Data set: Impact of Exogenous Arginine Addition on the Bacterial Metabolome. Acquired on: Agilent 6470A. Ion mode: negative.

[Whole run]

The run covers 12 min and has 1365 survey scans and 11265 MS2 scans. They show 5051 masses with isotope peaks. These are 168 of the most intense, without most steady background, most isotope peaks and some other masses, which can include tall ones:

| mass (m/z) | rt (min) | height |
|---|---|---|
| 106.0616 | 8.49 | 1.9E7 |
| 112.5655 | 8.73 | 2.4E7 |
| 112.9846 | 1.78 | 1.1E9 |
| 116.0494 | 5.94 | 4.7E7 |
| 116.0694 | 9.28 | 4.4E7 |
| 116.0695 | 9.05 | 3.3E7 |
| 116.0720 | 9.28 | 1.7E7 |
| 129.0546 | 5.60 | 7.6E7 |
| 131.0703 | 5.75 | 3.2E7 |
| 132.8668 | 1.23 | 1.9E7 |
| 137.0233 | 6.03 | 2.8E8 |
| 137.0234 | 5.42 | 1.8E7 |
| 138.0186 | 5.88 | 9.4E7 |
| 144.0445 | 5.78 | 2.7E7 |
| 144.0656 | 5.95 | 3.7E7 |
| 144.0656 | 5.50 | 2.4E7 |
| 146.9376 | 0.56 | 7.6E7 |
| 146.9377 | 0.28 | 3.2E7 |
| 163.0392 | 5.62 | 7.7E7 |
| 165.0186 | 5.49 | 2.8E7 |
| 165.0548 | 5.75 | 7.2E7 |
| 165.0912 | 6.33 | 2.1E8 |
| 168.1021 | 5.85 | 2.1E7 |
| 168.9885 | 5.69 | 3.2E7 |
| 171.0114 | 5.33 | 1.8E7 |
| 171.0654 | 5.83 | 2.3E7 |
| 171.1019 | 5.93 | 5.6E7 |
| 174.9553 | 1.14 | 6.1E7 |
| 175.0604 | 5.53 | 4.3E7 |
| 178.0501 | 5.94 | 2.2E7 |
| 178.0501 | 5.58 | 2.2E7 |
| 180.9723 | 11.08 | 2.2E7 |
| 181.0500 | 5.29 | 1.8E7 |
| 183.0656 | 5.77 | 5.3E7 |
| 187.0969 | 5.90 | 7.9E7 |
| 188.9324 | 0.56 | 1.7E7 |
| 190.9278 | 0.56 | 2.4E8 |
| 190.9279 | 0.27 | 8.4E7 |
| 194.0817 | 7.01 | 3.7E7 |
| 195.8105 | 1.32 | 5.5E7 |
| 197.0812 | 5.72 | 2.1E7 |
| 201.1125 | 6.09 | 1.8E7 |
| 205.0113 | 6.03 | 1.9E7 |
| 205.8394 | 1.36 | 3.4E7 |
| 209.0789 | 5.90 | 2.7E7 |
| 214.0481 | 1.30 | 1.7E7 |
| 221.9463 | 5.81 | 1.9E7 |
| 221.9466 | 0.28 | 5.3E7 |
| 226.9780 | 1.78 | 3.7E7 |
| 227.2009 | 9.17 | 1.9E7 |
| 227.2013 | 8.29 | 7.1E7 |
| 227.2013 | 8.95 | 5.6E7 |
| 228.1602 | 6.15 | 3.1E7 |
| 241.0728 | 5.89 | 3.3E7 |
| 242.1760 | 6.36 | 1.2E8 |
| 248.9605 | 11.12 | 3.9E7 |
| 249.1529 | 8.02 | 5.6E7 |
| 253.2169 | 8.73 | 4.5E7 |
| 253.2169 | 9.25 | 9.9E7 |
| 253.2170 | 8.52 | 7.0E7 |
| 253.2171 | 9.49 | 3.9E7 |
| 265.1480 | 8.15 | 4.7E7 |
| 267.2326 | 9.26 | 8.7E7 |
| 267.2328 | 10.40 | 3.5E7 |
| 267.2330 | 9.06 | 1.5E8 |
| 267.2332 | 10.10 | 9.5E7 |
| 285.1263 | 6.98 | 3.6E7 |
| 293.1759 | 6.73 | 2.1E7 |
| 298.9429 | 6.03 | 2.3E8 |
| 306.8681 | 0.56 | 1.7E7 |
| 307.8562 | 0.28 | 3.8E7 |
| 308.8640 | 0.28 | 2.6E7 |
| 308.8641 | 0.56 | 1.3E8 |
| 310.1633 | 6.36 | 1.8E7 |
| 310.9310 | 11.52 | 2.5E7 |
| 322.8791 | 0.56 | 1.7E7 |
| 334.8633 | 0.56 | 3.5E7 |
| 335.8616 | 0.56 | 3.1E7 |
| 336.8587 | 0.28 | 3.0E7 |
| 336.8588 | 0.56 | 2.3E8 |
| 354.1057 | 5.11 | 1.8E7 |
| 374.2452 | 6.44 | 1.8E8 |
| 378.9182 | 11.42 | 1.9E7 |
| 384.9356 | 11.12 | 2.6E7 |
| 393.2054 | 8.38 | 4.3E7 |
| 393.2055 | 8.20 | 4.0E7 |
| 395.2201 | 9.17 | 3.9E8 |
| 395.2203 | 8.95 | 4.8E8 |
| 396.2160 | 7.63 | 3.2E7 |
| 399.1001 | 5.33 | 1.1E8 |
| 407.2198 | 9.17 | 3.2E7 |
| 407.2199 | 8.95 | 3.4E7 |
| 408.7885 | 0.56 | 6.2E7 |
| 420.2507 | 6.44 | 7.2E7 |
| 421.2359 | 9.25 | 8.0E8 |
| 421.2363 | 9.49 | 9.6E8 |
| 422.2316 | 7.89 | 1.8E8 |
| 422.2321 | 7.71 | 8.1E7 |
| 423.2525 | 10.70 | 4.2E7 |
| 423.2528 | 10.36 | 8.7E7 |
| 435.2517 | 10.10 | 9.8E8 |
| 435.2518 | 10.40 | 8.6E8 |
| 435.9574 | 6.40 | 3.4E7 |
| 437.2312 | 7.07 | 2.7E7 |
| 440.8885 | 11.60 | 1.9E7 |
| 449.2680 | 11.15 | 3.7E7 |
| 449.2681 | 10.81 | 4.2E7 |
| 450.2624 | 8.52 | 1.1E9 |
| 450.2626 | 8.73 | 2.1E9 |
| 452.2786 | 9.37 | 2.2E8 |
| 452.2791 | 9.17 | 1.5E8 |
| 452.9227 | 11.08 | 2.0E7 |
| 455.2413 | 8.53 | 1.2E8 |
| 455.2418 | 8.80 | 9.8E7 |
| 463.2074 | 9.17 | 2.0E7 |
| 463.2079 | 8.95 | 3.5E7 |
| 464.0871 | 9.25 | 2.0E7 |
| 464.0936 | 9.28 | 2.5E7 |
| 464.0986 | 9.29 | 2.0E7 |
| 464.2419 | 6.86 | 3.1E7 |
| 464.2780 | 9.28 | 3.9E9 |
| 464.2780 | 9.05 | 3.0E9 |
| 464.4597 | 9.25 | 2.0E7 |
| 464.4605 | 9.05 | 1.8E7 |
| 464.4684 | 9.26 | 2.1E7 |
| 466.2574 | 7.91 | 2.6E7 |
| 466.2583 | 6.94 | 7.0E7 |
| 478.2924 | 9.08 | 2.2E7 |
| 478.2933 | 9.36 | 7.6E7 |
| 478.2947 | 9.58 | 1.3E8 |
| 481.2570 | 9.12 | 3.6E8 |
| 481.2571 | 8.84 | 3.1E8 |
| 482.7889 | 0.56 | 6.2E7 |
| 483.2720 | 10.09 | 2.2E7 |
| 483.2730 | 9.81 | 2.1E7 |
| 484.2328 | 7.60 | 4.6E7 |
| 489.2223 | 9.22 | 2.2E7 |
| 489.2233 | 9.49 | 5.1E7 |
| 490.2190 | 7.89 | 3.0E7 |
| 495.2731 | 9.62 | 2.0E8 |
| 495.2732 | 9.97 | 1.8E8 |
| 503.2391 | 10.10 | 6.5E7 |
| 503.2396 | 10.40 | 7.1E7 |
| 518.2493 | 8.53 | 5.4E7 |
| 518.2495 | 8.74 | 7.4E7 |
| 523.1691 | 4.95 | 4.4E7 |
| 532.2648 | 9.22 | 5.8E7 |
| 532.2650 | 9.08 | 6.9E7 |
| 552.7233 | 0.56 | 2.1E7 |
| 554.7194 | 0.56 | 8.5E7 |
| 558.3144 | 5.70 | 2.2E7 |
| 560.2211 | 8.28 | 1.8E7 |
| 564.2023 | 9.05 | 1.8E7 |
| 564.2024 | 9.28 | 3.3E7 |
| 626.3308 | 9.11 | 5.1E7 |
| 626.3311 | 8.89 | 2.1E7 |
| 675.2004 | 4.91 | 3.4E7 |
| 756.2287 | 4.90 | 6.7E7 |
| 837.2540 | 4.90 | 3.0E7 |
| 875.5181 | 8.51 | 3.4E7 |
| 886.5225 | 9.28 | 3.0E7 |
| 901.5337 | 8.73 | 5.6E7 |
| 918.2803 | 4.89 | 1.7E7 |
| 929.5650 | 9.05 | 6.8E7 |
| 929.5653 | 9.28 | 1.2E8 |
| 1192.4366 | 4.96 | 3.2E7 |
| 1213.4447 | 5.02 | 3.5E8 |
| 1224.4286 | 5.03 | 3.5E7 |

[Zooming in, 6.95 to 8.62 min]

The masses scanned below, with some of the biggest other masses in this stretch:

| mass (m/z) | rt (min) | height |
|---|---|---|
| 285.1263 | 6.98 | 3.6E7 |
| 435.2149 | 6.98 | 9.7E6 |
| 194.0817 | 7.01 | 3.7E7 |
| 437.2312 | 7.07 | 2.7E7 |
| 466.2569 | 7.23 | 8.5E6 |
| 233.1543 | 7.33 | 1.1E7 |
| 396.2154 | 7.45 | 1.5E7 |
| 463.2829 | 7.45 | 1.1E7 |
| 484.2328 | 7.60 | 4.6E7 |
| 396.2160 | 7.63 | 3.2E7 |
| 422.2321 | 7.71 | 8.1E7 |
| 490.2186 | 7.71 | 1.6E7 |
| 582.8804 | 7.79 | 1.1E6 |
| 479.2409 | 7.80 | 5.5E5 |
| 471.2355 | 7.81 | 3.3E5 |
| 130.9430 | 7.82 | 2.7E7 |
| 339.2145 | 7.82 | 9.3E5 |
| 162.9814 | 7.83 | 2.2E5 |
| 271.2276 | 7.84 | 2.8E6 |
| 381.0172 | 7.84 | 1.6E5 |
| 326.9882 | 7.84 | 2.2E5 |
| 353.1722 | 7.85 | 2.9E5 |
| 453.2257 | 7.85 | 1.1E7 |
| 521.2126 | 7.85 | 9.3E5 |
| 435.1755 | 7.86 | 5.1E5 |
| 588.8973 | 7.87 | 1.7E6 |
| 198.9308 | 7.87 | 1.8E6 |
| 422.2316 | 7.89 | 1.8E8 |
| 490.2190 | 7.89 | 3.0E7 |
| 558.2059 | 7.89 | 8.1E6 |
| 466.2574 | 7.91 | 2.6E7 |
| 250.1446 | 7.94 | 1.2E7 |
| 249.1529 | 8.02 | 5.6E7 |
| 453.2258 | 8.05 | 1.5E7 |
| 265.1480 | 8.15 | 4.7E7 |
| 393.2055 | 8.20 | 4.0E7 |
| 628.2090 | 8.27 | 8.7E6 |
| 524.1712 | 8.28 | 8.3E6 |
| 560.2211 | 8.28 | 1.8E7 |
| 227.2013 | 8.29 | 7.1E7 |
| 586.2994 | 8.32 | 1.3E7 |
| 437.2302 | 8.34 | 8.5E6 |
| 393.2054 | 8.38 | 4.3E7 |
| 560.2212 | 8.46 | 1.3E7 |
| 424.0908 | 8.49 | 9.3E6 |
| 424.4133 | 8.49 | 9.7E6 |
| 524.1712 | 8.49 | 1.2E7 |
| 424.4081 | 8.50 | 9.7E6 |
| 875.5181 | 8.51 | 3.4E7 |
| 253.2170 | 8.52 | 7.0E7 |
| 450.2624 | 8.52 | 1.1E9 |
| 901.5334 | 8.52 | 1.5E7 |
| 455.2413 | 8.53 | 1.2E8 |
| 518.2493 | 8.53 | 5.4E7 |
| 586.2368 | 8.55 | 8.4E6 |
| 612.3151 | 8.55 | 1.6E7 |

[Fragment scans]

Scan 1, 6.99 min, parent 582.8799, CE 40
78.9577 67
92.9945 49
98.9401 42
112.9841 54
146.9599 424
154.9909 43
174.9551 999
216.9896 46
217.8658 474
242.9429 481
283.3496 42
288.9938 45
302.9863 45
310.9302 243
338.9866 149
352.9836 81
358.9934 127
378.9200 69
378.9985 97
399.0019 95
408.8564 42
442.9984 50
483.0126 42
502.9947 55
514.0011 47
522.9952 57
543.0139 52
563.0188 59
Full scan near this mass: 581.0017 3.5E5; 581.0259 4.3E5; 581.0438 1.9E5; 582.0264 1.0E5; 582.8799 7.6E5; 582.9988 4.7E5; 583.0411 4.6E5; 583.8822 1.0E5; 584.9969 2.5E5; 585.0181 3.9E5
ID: Reads as inorganic or metal-containing ion. A better scan would help confirm this. The spectrum may be mixed.

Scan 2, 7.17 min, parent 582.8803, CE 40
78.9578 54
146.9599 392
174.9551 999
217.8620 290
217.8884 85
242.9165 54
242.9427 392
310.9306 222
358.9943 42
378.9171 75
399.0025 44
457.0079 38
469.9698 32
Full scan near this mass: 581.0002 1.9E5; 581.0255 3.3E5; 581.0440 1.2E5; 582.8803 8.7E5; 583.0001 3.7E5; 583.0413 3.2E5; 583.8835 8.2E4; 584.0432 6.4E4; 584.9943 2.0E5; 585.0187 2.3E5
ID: Reads as inorganic or metal-containing ion.

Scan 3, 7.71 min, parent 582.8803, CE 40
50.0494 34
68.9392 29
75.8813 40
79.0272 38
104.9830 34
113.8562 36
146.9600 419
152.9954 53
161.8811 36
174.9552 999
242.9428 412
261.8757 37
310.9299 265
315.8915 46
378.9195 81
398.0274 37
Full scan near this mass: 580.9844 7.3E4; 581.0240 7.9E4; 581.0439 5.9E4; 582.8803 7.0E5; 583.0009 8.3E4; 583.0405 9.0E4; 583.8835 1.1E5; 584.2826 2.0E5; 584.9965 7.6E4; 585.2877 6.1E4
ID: Reads as inorganic or metal-containing ion.

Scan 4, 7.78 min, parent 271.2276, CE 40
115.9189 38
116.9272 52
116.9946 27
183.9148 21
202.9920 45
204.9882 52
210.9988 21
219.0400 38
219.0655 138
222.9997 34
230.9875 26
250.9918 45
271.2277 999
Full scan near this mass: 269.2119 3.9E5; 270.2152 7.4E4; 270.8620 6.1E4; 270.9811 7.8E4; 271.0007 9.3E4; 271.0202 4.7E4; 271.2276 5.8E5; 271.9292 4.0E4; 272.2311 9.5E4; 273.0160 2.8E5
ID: Composition C16H31O3-; not identified further. A better scan would help confirm this.

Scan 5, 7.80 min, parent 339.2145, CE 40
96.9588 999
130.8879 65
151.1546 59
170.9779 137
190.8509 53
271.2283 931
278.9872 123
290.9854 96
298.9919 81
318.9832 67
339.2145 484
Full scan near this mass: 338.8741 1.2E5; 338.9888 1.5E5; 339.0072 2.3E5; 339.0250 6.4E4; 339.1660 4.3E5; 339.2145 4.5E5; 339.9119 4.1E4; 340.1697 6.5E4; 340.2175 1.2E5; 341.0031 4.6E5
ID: Ion formula probably C17H32NaO5-. Another ion of the same compound would help confirm this. The spectrum may be mixed.

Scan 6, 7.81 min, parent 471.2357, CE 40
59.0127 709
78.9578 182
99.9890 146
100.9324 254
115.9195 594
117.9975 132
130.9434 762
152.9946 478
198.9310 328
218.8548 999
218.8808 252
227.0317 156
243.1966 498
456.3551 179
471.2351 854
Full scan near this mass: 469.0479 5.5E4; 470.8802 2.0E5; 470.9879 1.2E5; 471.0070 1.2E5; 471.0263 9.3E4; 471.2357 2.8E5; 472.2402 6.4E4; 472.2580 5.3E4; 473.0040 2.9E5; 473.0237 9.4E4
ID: Ion formula probably C20H40O10P-. Another ion of the same compound would help confirm this. Some main peaks are unassigned, so the spectrum may be mixed. The spectrum may be mixed.

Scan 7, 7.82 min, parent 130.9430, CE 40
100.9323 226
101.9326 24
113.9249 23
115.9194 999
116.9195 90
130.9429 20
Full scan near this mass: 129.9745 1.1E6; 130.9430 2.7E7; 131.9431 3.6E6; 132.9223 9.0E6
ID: Reads as inorganic or metal-containing ion.

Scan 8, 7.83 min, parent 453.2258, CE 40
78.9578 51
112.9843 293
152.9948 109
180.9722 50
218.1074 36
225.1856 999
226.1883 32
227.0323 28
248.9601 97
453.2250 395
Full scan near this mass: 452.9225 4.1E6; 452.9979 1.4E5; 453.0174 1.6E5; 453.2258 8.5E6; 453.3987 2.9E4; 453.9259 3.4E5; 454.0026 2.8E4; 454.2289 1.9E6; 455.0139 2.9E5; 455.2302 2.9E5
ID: lysophosphatidylglycerol; LPG 14:1; C20H39O9P; [M-H]-.
Annotated peaks:
- m/z 453.2250 C20H38O9P- (precursor)
- m/z 225.1856 C14H25O2-
- m/z 152.9948 C3H6O5P-
- m/z 78.9578 O3P-

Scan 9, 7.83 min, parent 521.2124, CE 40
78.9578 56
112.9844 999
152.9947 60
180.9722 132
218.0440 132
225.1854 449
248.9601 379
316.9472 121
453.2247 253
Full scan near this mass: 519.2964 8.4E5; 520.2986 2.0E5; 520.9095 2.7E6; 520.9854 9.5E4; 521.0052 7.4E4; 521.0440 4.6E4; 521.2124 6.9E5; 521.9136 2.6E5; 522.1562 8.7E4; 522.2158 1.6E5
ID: Appears at about the same time as scan 8, and the two masses fit one molecule, C20H39O9P, as [M-H]- there and [M-H+HCOONa]- here. Probably LPG 14:1, C20H39O9P, as [M-H+HCOONa]-. Another ion of the same compound would help confirm this. The spectrum may be mixed.
Annotated peaks:
- m/z 225.1854 C14H25O2-
- m/z 112.9844 C2H2NaO4-
- m/z 78.9578 O3P-

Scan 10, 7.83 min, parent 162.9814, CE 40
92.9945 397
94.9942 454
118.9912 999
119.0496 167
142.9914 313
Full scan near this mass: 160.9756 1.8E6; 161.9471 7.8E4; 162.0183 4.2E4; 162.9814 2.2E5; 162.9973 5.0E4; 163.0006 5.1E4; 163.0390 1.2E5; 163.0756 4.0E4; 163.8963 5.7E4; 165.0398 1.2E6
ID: [M-H]- of C3HF5O2; probably PFPrA, O=C(O)C(F)(F)C(F)(F)F or a near isomer. Class: Alkyl halides. The spectrum may be mixed.
Structure candidates for C3HF5O2 [M-H]-, most likely first:
- PFPrA, O=C(O)C(F)(F)C(F)(F)F 40%
- other 60%
Annotated peaks:
- m/z 118.9912 C2F5- (loss of CO2)
- m/z 92.9945 C3F3- (loss of F2O2)

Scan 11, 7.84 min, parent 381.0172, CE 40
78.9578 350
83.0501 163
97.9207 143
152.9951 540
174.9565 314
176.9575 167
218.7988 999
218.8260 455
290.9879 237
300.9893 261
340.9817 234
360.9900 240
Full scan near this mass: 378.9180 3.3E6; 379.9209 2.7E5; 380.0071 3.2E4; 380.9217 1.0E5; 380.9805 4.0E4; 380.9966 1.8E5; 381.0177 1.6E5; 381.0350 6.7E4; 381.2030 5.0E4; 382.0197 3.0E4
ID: Reads as inorganic or metal-containing ion. The spectrum may be mixed.

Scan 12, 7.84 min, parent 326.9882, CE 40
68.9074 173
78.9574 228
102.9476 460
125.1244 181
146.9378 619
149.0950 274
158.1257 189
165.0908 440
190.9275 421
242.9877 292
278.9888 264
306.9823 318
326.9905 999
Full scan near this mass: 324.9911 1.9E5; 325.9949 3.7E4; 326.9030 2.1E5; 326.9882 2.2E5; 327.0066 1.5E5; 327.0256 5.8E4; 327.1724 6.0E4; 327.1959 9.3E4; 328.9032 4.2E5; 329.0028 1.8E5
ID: Reads as inorganic or metal-containing ion. A better scan would help confirm this. The spectrum may be mixed.

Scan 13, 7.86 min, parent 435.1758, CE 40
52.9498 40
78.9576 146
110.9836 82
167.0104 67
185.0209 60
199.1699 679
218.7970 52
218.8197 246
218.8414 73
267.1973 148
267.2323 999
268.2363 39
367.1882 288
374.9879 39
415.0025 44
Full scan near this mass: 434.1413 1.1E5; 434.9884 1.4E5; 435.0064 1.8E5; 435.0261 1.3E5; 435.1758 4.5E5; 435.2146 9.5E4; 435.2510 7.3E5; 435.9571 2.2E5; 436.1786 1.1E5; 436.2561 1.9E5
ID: Likely formula C16H33O7P ([M-H+HCOONa]-, ion C17H33NaO9P-). Class: Glycerophospholipids. Another ion of the same compound would help confirm this. The spectrum may be mixed.
Annotated peaks:
- m/z 267.1973 C16H27O3-
- m/z 199.1699 C12H23O2-
- m/z 78.9576 O3P-

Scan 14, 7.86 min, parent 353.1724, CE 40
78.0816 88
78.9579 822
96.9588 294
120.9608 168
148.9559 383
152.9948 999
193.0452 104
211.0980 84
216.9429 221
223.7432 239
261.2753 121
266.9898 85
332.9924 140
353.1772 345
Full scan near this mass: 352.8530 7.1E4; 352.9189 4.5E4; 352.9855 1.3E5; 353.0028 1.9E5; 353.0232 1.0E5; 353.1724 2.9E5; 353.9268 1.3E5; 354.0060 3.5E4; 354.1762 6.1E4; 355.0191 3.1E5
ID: Tentatively the lipid LPA 12:0 (C15H31O7P, [M-H]-). The spectrum may be mixed.
Annotated peaks:
- m/z 152.9948 C3H6O5P-
- m/z 78.9579 O3P-

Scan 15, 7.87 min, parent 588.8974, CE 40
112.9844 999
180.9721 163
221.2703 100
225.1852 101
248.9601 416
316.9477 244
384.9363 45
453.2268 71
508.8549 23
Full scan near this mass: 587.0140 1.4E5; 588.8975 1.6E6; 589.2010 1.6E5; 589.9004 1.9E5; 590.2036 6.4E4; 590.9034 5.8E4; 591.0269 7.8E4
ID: Reads as inorganic or metal-containing ion.

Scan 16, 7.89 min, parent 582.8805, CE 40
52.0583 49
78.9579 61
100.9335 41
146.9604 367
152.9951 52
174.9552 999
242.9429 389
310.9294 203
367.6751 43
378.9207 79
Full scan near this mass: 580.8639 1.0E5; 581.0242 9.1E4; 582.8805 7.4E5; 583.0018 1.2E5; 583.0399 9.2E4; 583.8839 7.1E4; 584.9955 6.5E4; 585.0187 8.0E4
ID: Reads as inorganic or metal-containing ion.

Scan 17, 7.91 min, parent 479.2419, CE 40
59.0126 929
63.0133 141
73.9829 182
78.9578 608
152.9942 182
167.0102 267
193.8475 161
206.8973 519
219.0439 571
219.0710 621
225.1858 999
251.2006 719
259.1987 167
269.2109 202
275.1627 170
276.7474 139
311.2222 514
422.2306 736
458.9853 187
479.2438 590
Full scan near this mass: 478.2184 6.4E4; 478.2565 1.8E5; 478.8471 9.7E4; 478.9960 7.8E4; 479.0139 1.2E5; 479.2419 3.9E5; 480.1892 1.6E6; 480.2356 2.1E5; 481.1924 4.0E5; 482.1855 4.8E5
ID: Ion formula probably C22H40O9P-. Another ion of the same compound would help confirm this.
Annotated peaks:
- m/z 479.2438 C22H40O9P- (precursor)
- m/z 311.2222 C18H31O4- (loss of C4H9O5P)
- m/z 269.2109 C16H29O3-
- m/z 251.2006 C16H27O2-
- m/z 225.1858 C14H25O2-
- m/z 167.0102 C4H8O5P-
- m/z 152.9942 C3H6O5P-
- m/z 78.9578 O3P-
- m/z 59.0126 C2H3O2-

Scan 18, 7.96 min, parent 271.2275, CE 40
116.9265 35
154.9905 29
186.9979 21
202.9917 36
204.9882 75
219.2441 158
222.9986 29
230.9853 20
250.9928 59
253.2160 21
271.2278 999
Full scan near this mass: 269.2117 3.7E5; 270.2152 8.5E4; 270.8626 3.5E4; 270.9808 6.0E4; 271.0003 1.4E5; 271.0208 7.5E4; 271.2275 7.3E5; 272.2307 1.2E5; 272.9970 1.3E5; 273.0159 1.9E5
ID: Ion formula probably C16H31O3-.

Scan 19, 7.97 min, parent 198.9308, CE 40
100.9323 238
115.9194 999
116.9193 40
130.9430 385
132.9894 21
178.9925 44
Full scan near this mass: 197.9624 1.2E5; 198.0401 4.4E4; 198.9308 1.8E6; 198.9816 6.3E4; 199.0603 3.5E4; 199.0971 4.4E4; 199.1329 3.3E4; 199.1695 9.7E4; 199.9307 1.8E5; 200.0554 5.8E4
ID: Reads as inorganic or metal-containing ion.

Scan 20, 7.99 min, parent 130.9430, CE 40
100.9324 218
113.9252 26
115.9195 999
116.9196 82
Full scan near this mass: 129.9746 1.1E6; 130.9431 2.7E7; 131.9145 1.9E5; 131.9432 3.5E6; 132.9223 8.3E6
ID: Reads as inorganic or metal-containing ion.

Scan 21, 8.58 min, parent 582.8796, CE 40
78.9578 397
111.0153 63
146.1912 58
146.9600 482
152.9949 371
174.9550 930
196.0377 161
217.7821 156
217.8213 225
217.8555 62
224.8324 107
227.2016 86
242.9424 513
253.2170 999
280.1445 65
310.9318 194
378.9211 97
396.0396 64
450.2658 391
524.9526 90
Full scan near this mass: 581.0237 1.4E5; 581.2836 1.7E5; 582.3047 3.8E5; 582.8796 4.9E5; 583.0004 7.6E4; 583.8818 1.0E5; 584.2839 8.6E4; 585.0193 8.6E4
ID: Reads as inorganic or metal-containing ion.

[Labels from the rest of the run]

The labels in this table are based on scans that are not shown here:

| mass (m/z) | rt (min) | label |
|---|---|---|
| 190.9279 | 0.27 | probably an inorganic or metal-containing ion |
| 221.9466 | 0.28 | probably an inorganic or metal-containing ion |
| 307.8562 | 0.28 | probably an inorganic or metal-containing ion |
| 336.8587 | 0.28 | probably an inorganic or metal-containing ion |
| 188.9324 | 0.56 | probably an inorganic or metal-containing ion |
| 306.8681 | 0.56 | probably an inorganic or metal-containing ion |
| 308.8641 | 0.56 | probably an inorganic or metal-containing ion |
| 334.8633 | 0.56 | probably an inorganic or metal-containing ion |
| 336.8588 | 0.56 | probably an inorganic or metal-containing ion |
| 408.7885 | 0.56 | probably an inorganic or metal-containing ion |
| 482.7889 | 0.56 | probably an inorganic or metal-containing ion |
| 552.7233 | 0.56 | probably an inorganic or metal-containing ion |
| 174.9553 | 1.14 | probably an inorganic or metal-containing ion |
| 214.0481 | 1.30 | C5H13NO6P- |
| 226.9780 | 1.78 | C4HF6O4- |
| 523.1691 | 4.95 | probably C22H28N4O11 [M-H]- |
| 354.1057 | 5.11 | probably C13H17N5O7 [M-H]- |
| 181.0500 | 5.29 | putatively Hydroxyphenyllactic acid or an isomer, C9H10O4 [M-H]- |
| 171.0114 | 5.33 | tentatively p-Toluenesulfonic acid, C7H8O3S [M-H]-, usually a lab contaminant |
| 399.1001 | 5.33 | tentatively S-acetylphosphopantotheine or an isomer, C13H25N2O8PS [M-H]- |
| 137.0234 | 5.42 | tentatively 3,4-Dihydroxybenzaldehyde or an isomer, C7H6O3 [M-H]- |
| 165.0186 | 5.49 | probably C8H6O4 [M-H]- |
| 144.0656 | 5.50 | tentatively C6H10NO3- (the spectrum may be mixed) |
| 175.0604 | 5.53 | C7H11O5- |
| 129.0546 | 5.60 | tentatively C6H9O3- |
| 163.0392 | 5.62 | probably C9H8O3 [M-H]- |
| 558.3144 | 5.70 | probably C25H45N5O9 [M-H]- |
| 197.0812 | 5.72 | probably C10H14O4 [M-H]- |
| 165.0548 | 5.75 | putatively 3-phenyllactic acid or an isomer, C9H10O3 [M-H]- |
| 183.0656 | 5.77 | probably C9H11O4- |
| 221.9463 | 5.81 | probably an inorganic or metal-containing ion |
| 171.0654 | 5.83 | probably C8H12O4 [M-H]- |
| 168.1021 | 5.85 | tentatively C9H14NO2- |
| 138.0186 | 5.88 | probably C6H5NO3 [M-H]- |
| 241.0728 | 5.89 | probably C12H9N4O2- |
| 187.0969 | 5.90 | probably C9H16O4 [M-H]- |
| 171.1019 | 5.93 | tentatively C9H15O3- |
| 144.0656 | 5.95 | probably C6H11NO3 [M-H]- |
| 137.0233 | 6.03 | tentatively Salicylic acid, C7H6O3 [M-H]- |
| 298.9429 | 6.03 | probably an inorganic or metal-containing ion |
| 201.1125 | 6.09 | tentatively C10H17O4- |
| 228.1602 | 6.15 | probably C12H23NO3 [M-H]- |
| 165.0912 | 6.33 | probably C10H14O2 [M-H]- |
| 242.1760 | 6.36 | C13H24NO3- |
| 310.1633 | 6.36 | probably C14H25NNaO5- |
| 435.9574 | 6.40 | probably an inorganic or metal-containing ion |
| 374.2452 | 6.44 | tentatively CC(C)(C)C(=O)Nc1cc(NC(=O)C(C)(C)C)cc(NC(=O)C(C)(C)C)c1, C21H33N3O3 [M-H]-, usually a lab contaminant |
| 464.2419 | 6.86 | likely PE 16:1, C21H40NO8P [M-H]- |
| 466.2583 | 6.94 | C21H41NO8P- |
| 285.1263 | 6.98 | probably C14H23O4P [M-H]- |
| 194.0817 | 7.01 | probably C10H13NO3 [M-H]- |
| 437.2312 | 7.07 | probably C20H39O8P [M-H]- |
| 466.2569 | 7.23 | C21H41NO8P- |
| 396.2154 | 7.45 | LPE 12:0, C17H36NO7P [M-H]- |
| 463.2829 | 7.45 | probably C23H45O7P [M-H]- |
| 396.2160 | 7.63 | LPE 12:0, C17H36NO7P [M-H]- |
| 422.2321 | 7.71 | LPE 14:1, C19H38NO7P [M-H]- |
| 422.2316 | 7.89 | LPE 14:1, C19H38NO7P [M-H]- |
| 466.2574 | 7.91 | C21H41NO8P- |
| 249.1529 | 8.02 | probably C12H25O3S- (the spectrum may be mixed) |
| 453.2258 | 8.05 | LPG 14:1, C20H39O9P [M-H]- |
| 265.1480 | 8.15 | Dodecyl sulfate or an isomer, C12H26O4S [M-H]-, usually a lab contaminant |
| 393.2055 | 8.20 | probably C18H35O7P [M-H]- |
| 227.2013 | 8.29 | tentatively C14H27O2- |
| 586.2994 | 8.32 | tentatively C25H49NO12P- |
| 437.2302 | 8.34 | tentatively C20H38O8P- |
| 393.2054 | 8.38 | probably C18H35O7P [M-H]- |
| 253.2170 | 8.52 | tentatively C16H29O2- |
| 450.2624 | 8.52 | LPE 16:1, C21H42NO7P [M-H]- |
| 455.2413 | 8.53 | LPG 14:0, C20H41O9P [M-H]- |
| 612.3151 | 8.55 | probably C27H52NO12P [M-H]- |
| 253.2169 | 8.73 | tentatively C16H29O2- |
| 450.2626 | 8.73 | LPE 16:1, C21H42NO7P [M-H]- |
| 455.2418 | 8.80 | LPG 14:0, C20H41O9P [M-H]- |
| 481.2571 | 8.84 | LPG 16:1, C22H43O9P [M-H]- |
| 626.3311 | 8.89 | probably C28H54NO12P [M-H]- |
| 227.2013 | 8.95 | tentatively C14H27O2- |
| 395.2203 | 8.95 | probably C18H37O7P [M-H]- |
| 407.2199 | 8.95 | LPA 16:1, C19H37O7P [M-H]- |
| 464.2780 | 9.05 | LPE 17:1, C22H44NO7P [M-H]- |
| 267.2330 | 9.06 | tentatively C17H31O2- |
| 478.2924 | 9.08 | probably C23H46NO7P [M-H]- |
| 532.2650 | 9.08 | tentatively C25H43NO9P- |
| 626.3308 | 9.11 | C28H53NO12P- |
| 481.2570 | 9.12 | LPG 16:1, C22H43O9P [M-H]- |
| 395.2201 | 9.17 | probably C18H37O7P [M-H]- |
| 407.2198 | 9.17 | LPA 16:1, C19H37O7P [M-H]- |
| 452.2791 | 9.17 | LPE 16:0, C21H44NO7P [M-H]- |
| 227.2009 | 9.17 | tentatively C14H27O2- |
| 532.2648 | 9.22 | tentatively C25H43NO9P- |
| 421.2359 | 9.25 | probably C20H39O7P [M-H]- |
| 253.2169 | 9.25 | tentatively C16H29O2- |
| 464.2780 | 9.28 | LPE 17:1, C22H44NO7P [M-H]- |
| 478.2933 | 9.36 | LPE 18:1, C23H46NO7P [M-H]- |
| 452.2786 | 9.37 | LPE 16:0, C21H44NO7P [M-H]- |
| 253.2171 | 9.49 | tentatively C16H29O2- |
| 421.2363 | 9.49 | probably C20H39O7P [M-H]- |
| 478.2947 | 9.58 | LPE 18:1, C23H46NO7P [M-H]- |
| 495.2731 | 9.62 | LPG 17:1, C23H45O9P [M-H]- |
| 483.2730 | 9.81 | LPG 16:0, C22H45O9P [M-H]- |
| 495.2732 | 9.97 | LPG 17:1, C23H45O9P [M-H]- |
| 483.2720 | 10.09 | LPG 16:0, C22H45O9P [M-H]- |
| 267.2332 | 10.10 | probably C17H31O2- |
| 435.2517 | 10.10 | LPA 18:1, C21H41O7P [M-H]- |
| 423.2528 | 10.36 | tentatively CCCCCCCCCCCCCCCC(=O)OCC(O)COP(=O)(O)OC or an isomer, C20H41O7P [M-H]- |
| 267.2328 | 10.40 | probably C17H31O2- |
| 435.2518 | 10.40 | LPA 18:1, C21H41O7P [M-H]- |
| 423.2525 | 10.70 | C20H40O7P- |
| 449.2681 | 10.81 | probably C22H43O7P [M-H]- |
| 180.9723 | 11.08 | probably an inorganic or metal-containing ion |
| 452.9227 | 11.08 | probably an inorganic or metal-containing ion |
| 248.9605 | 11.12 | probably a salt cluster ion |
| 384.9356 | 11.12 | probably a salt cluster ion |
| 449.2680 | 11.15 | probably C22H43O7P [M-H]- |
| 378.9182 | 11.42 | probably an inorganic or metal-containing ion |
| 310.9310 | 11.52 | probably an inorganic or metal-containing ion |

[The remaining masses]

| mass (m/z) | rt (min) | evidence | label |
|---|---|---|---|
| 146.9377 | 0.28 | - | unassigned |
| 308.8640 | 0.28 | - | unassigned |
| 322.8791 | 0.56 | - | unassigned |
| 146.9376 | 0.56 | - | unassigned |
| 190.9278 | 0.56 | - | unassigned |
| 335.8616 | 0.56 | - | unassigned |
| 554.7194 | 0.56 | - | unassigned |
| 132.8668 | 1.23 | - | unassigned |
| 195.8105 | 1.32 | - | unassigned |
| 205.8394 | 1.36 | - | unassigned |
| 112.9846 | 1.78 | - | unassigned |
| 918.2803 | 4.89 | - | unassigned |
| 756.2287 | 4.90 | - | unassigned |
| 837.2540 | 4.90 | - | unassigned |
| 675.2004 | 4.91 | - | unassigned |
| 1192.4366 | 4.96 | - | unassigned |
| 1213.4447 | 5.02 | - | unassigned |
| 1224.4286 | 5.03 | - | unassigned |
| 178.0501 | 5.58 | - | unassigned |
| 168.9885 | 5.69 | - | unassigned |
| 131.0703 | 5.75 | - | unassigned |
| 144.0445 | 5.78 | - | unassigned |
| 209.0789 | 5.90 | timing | probably [M+Na-2H]- of the molecule that gives 187.0969 (C9H16O4) |
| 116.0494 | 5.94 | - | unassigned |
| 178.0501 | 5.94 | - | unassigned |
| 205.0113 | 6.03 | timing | probably [M-H+HCOONa]- of the molecule that gives 137.0233 (tentatively Salicylic acid) |
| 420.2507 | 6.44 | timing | probably [M+HCOO]- of the molecule that gives 374.2452 (C21H33N3O3), usually a lab contaminant |
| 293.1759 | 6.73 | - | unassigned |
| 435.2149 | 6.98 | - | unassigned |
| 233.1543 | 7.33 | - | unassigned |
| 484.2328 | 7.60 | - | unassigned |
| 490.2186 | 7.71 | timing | probably [M-H+HCOONa]- of the molecule that gives 422.2321 (LPE 14:1) |
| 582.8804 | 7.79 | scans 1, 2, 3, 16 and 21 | probably an inorganic or metal-containing ion |
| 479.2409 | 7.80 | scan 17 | tentatively C22H40O9P- |
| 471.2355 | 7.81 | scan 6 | tentatively C20H40O10P- (the spectrum may be mixed) |
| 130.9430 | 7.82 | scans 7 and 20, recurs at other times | probably an inorganic or metal-containing ion (perhaps background, or a peak's tail) |
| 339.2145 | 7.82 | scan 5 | tentatively C17H32NaO5- (the spectrum may be mixed) |
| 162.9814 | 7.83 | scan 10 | likely PFPrA or an isomer, C3HF5O2 [M-H]- (the spectrum may be mixed) |
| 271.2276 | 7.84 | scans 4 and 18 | probably C16H31O3- |
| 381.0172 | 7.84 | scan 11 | probably an inorganic or metal-containing ion |
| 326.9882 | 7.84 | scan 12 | probably an inorganic or metal-containing ion |
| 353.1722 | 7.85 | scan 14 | tentatively LPA 12:0, C15H31O7P [M-H]- (the spectrum may be mixed) |
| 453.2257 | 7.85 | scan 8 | LPG 14:1, C20H39O9P [M-H]- |
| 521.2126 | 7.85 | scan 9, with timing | probably [M-H+HCOONa]- of the molecule that gives 453.2257 (LPG 14:1) |
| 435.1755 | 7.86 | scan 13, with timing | probably [M-H+CH3COONa]- of the molecule that gives 353.1722 (tentatively LPA 12:0) |
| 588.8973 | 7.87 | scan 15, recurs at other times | probably an inorganic or metal-containing ion (perhaps background, or a peak's tail) |
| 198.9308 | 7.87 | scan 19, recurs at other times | probably an inorganic or metal-containing ion (perhaps background, or a peak's tail) |
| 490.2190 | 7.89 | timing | probably [M-H+HCOONa]- of the molecule that gives 422.2316 (LPE 14:1) |
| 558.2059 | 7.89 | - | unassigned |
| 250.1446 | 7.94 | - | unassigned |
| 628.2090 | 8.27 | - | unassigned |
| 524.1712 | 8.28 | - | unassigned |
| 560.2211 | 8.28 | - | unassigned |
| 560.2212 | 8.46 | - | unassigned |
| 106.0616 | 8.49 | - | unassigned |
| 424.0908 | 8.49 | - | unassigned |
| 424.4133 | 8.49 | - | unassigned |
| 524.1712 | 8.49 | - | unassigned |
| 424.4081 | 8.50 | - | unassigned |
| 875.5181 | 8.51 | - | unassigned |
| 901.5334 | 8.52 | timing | probably [2M-H]- of the molecule that gives 450.2624 (LPE 16:1) |
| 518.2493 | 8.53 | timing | probably [M-H+HCOONa]- of the molecule that gives 450.2624 (LPE 16:1) |
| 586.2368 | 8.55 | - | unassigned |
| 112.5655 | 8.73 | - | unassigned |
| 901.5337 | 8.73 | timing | probably [2M-H]- of the molecule that gives 450.2626 (LPE 16:1) |
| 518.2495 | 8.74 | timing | probably [M-H+HCOONa]- of the molecule that gives 450.2626 (LPE 16:1) |
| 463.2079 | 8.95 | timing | probably [M-H+HCOONa]- of the molecule that gives 395.2203 (C18H37O7P) |
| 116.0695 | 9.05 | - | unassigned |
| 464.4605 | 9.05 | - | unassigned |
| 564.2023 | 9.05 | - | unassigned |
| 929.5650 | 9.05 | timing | probably [2M-H]- of the molecule that gives 464.2780 (LPE 17:1) |
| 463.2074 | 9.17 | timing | probably [M-H+HCOONa]- of the molecule that gives 395.2201 (C18H37O7P) |
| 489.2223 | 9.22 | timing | probably [M-H+HCOONa]- of the molecule that gives 421.2359 (C20H39O7P) |
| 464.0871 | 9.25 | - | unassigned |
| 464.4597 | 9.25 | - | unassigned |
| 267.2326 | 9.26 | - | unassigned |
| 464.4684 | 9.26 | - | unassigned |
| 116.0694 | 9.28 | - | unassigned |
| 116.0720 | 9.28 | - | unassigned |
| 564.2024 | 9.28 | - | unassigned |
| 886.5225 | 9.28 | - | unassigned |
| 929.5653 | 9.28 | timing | probably [2M-H]- of the molecule that gives 464.2780 (LPE 17:1) |
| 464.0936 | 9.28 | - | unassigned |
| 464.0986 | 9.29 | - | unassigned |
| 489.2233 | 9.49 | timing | probably [M-H+HCOONa]- of the molecule that gives 421.2363 (C20H39O7P) |
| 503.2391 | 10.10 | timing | probably [M-H+HCOONa]- of the molecule that gives 435.2517 (LPA 18:1) |
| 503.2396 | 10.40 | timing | probably [M-H+HCOONa]- of the molecule that gives 435.2518 (LPA 18:1) |
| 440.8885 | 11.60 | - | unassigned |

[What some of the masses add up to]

- At 5.90 min, 2 masses probably come from one molecule, C9H16O4: 187.0969 [M-H]- and 209.0789 [M+Na-2H]-.
- At 6.03 min, 2 masses probably come from one molecule, tentatively Salicylic acid (C7H6O3): 137.0233 [M-H]- and 205.0113 [M-H+HCOONa]-.
- At 6.44 min, 2 masses probably come from one molecule, tentatively CC(C)(C)C(=O)Nc1cc(NC(=O)C(C)(C)C)cc(NC(=O)C(C)(C)C)c1 (C21H33N3O3), usually a lab contaminant: 374.2452 [M-H]- and 420.2507 [M+HCOO]-.
- At 7.71 min, 2 masses probably come from one molecule, LPE 14:1 (C19H38NO7P): 422.2321 [M-H]- and 490.2186 [M-H+HCOONa]-.
- At 7.85 min, 2 masses probably come from one molecule, LPG 14:1 (C20H39O9P): 453.2257 [M-H]- and 521.2126 [M-H+HCOONa]-.
- At 7.85 min, 2 masses probably come from one molecule, tentatively LPA 12:0 (C15H31O7P): 353.1722 [M-H]- and 435.1755 [M-H+CH3COONa]-.
- At 7.89 min, 2 masses probably come from one molecule, LPE 14:1 (C19H38NO7P): 422.2316 [M-H]- and 490.2190 [M-H+HCOONa]-.
- At 8.52 min, 3 masses probably come from one molecule, LPE 16:1 (C21H42NO7P): 450.2624 [M-H]-, 518.2493 [M-H+HCOONa]- and 901.5334 [2M-H]-.
- At 8.73 min, 3 masses probably come from one molecule, LPE 16:1 (C21H42NO7P): 450.2626 [M-H]-, 518.2495 [M-H+HCOONa]- and 901.5337 [2M-H]-.
- At 8.95 min, 2 masses probably come from one molecule, C18H37O7P: 395.2203 [M-H]- and 463.2079 [M-H+HCOONa]-.
- At 9.05 min, 2 masses probably come from one molecule, LPE 17:1 (C22H44NO7P): 464.2780 [M-H]- and 929.5650 [2M-H]-.
- At 9.17 min, 2 masses probably come from one molecule, C18H37O7P: 395.2201 [M-H]- and 463.2074 [M-H+HCOONa]-.
- At 9.25 min, 2 masses probably come from one molecule, C20H39O7P: 421.2359 [M-H]- and 489.2223 [M-H+HCOONa]-.
- At 9.28 min, 2 masses probably come from one molecule, LPE 17:1 (C22H44NO7P): 464.2780 [M-H]- and 929.5653 [2M-H]-.
- At 9.49 min, 2 masses probably come from one molecule, C20H39O7P: 421.2363 [M-H]- and 489.2233 [M-H+HCOONa]-.
- At 10.10 min, 2 masses probably come from one molecule, LPA 18:1 (C21H41O7P): 435.2517 [M-H]- and 503.2391 [M-H+HCOONa]-.
- At 10.40 min, 2 masses probably come from one molecule, LPA 18:1 (C21H41O7P): 435.2518 [M-H]- and 503.2396 [M-H+HCOONa]-.